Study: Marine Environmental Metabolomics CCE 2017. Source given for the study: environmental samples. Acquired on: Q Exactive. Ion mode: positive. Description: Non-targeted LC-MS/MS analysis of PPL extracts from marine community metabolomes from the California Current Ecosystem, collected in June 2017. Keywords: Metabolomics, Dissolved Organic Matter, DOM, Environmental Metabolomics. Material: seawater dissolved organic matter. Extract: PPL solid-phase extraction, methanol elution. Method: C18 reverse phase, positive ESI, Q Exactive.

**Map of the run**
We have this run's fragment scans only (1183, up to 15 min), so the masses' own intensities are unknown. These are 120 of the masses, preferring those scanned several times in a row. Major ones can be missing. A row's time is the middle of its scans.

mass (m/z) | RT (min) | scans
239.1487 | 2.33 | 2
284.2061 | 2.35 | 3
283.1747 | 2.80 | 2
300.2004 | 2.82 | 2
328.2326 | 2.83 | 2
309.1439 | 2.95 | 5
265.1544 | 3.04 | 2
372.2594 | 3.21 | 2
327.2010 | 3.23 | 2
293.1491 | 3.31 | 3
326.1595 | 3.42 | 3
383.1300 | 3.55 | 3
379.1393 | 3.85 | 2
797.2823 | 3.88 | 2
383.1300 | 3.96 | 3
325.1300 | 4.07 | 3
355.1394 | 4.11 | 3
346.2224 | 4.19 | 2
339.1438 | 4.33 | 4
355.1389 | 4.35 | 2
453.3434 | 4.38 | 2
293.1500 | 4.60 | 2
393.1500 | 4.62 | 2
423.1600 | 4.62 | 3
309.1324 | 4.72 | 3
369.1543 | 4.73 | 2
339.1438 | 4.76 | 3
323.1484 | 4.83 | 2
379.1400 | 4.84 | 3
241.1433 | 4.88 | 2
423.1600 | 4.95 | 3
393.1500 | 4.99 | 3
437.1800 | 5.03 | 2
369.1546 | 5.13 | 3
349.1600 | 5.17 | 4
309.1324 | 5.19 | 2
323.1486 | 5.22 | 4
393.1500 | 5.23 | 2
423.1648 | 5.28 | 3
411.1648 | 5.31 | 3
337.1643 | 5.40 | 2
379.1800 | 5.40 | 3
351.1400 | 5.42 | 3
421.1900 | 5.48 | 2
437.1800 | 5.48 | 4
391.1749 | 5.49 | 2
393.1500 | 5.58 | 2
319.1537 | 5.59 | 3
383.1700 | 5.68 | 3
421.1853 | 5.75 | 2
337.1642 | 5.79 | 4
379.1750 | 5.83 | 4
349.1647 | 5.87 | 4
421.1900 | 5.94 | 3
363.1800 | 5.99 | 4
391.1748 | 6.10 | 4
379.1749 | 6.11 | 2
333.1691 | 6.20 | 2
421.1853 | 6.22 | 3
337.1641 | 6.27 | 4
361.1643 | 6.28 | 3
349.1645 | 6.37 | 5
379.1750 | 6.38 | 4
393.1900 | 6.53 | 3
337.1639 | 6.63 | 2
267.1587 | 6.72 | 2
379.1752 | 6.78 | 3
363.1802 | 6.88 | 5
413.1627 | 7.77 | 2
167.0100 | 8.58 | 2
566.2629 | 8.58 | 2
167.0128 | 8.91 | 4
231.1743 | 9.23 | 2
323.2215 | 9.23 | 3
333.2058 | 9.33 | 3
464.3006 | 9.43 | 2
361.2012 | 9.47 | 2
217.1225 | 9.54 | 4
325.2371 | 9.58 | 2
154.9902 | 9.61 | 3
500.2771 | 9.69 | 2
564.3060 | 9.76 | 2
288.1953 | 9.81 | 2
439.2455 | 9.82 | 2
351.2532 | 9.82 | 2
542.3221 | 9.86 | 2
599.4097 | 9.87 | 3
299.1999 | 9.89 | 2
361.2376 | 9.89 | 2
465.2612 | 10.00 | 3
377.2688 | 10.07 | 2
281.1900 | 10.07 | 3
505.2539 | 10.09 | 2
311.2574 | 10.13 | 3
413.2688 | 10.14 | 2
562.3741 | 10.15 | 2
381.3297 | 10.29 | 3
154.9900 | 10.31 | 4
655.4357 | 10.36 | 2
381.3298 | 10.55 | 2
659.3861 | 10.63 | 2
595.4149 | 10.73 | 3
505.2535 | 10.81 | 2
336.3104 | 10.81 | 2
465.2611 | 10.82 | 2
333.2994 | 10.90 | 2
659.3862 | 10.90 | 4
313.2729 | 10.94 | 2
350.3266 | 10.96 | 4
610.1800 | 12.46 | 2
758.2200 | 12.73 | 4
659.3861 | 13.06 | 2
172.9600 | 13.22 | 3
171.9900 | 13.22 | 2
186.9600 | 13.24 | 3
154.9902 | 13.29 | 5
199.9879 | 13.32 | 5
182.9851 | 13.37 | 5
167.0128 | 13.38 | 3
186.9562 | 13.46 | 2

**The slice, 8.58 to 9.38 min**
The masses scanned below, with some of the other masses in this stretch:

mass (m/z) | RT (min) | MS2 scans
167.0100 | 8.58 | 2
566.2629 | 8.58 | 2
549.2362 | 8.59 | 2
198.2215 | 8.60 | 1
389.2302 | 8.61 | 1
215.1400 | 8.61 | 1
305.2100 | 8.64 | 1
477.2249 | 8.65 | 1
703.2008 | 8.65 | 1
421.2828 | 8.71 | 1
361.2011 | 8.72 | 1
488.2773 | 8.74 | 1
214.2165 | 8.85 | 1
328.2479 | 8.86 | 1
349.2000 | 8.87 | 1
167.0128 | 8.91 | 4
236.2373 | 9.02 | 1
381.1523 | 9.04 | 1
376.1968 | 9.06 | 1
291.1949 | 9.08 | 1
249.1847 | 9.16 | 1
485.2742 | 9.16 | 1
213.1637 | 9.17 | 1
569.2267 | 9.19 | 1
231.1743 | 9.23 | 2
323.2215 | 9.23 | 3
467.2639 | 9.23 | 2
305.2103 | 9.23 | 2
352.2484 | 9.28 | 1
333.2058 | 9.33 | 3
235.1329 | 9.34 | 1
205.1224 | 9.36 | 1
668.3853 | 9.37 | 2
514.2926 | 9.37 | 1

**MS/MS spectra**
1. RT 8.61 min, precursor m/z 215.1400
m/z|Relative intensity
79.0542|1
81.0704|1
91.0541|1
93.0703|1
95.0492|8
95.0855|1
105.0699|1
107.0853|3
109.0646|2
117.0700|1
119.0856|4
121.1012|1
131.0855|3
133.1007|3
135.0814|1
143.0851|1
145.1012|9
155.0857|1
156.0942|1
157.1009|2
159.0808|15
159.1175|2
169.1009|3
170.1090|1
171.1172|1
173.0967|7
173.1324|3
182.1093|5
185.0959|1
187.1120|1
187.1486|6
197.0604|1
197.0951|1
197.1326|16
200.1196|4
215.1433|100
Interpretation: The ion is C15H19O+.

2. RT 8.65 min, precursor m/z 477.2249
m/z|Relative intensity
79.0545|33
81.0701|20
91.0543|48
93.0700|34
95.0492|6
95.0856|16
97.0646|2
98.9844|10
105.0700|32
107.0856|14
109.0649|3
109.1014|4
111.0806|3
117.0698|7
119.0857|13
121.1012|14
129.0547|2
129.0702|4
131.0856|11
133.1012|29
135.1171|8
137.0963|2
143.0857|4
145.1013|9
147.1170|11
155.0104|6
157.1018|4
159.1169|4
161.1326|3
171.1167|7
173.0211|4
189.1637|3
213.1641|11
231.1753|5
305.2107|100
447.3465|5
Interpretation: Likely the lipid LPG 16:4 (C22H37O9P, [M+H]+).

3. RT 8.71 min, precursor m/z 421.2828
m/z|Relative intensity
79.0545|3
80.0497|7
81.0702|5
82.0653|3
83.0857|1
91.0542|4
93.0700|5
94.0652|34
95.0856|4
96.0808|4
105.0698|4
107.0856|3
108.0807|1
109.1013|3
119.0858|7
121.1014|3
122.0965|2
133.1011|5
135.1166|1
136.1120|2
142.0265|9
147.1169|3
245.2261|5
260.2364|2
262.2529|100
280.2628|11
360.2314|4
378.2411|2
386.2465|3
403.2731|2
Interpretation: Likely formula C20H41N2O5P ([M+H]+, ion C20H42N2O5P+).
Candidates for C20H41N2O5P [M+H]+, with the chance of each: CCCCCCCCCC=CCCC=CC(O)C(N)COP(=O)(O)OCCN (in silico) 0.16; none of these 0.84

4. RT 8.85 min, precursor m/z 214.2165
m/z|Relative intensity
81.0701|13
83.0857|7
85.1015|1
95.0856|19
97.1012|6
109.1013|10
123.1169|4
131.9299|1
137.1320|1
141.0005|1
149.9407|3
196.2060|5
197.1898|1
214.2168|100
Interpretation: Fragments: 109.1013 C8H13+, 95.0856 C7H11+, 81.0701 C6H9+. Likely formula C13H27NO ([M+H]+, ion C13H28NO+).
Candidates for C13H27NO [M+H]+, with the chance of each: 2-aminotridec-4-en-1-ol, CCCCCCCCC=CCC(N)CO 0.23; 13-aminotridecan-2-one, CC(=O)CCCCCCCCCCCN 0.13; 11-(oxiran-2-yl)undecan-1-amine, NCCCCCCCCCCCC1CO1 0.08; none of these 0.56

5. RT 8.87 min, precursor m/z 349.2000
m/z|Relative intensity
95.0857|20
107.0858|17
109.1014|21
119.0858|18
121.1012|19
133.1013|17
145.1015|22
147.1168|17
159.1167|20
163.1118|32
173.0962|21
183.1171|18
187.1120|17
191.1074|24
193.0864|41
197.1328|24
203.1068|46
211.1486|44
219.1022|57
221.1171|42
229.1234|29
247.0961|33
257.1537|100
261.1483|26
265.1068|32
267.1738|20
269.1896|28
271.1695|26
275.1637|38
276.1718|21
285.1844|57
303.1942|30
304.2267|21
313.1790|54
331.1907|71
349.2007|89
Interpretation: The ion is C20H29O5+.

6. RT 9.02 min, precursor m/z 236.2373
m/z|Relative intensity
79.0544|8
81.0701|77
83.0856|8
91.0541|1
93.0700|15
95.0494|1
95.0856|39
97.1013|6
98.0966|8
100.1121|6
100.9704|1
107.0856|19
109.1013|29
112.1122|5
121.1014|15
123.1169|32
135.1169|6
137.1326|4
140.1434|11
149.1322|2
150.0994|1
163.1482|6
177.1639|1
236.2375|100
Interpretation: Likely formula C16H29N ([M+H]+, ion C16H30N+).

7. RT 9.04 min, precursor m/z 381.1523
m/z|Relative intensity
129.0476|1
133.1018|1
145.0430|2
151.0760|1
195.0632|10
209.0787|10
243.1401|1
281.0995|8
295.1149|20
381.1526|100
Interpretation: Fragment formulas: 295.1149 C13H20NaO6+, 281.0995 C12H18NaO6+, 209.0787 C9H14NaO4+, 195.0632 C8H12NaO4+. Likely formula C17H26O8 ([M+Na]+, ion C17H26NaO8+).
Candidates for C17H26O8 [M+Na]+, with the chance of each: CC1CCC(=O)OC(C)CC(=O)OC(C)CC(=O)OC(C)CC(=O)O1 (in silico) 0.15; CCC1CC(=O)OC(C)CC(=O)OC(C)CC(=O)OC(C)CC(=O)O1 (in silico) 0.05; none of these 0.80

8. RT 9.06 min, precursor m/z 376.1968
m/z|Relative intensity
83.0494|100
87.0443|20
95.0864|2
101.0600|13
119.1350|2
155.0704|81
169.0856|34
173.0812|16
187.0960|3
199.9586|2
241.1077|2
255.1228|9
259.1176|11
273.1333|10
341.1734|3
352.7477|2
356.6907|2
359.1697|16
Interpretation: Assigned product ions: 169.0856 C9H13O3+, 155.0704 C8H11O3+, 83.0494 C5H7O+. Likely formula C17H26O8 ([M+NH4]+, ion C17H30NO8+). Class: Carboxylic acids and derivatives.
Candidates for C17H26O8 [M+NH4]+, with the chance of each: CC1CCC(=O)OC(C)CC(=O)OC(C)CC(=O)OC(C)CC(=O)O1 (in silico) 0.16; none of these 0.84

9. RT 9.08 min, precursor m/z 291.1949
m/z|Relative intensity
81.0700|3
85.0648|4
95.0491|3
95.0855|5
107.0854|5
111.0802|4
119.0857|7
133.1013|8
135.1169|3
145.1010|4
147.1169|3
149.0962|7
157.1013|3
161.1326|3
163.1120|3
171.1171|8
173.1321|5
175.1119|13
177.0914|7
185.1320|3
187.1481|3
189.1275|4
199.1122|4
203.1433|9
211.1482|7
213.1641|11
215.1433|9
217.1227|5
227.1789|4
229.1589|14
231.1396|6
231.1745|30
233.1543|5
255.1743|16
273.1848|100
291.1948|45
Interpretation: Likely formula C18H26O3 ([M+H]+, ion C18H27O3+).

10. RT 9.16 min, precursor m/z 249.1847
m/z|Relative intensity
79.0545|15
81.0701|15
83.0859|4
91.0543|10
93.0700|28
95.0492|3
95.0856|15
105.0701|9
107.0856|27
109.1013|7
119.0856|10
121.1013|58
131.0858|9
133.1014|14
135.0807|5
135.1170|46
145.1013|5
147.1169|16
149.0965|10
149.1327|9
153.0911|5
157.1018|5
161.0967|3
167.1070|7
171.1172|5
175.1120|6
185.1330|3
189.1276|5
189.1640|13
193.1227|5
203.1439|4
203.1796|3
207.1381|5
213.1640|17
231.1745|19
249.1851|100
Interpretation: Assigned ions: 135.1170 C10H15+, 121.1013 C9H13+. The ion is C16H25O2+.

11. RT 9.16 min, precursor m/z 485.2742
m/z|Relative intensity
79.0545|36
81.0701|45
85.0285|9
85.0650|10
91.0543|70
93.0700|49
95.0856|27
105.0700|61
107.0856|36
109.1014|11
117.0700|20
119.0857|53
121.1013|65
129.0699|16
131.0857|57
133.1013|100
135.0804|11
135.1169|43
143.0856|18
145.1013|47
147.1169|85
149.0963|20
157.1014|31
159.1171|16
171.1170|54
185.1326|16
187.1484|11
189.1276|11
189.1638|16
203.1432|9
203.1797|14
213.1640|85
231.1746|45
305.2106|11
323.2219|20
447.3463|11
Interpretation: The ion is C25H41O9+.

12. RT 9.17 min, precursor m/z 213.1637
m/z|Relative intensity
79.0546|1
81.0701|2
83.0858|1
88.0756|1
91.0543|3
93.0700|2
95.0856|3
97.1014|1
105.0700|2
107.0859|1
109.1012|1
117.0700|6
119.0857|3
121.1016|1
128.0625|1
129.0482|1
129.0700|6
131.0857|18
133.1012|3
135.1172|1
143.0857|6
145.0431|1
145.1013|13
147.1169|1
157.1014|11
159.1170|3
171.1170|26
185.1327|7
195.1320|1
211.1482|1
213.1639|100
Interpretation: The ion is C16H21+.

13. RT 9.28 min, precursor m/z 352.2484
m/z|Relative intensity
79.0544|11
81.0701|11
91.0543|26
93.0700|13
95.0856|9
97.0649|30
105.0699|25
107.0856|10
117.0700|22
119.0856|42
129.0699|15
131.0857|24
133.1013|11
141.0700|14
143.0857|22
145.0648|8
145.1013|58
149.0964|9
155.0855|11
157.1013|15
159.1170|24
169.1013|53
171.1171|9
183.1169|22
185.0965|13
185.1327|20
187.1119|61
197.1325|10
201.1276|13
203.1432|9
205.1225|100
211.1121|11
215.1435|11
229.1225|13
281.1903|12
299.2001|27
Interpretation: Assigned product ions: 205.1225 C13H17O2+, 187.1119 C13H15O+, 169.1013 C13H13+. Likely formula C20H30O4 ([M+NH4]+, ion C20H34NO4+).

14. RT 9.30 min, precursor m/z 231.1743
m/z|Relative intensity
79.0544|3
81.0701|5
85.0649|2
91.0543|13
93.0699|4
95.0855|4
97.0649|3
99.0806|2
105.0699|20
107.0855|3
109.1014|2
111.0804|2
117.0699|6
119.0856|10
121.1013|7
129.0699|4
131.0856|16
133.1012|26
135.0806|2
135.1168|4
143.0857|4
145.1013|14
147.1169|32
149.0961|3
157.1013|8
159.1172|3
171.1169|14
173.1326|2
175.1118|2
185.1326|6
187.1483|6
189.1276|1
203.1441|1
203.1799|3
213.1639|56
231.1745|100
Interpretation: The ion is C16H23O+.

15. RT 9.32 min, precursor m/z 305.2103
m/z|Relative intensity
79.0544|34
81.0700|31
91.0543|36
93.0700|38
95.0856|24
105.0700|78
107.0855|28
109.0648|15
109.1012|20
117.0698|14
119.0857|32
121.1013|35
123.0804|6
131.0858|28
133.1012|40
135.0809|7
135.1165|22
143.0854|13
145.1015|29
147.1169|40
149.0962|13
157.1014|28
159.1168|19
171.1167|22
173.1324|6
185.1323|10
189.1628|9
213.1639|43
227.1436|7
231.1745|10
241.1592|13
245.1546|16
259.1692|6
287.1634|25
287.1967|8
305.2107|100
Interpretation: The ion is C19H29O3+.

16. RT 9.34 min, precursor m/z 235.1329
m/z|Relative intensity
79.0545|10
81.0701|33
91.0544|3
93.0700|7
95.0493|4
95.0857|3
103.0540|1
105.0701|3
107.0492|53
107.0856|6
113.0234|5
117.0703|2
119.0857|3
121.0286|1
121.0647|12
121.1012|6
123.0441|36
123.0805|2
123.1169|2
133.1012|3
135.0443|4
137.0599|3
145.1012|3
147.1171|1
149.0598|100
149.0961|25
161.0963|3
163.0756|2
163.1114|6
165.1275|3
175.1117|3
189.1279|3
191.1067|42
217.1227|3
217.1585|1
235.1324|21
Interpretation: Fragments: 191.1067 C12H15O2+, 149.0598 C9H9O2+, 123.0441 C7H7O2+, 107.0492 C7H7O+. The ion is C14H19O3+.

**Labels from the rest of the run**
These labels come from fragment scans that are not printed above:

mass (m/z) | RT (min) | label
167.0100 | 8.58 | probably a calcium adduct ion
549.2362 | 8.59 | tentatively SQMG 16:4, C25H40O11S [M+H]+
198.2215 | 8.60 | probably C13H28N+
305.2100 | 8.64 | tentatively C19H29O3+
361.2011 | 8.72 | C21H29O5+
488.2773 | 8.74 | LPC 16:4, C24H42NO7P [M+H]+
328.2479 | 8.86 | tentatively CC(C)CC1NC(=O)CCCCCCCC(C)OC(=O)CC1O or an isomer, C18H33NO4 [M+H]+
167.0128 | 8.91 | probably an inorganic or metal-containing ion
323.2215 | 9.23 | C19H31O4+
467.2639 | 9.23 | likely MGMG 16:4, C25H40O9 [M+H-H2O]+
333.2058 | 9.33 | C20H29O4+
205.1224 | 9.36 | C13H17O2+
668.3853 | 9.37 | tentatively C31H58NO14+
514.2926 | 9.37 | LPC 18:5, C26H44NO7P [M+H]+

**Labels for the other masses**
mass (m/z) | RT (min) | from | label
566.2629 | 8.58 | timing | probably [M+NH4]+ of the molecule that gives 549.2362 (tentatively SQMG 16:4)
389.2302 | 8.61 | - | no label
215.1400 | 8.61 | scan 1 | C15H19O+
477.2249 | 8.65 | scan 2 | likely LPG 16:4, C22H37O9P [M+H]+
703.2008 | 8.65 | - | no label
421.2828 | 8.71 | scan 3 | probably C20H41N2O5P [M+H]+
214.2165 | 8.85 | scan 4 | probably C13H27NO [M+H]+
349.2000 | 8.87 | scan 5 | C20H29O5+
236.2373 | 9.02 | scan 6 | probably C16H29N [M+H]+
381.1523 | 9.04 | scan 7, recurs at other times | probably C17H26O8 [M+Na]+ (perhaps background, or a peak's tail)
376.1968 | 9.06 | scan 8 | probably C17H26O8 [M+NH4]+
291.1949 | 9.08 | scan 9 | probably C18H26O3 [M+H]+
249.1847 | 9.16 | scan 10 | C16H25O2+
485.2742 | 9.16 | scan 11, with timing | probably [M+H]+ of the molecule that gives 467.2639 (likely MGMG 16:4)
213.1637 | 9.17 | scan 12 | C16H21+
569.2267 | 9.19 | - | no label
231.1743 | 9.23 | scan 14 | C16H23O+
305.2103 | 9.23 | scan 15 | C19H29O3+
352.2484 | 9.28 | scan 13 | probably C20H30O4 [M+NH4]+
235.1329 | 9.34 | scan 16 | C14H19O3+

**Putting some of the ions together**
- At 8.59 min, 2 masses probably come from one molecule, tentatively SQMG 16:4 (C25H40O11S): 549.2362 [M+H]+ and 566.2629 [M+NH4]+.
- At 9.23 min, 2 masses probably come from one molecule, likely MGMG 16:4 (C25H40O9): 467.2639 [M+H-H2O]+ and 485.2742 [M+H]+.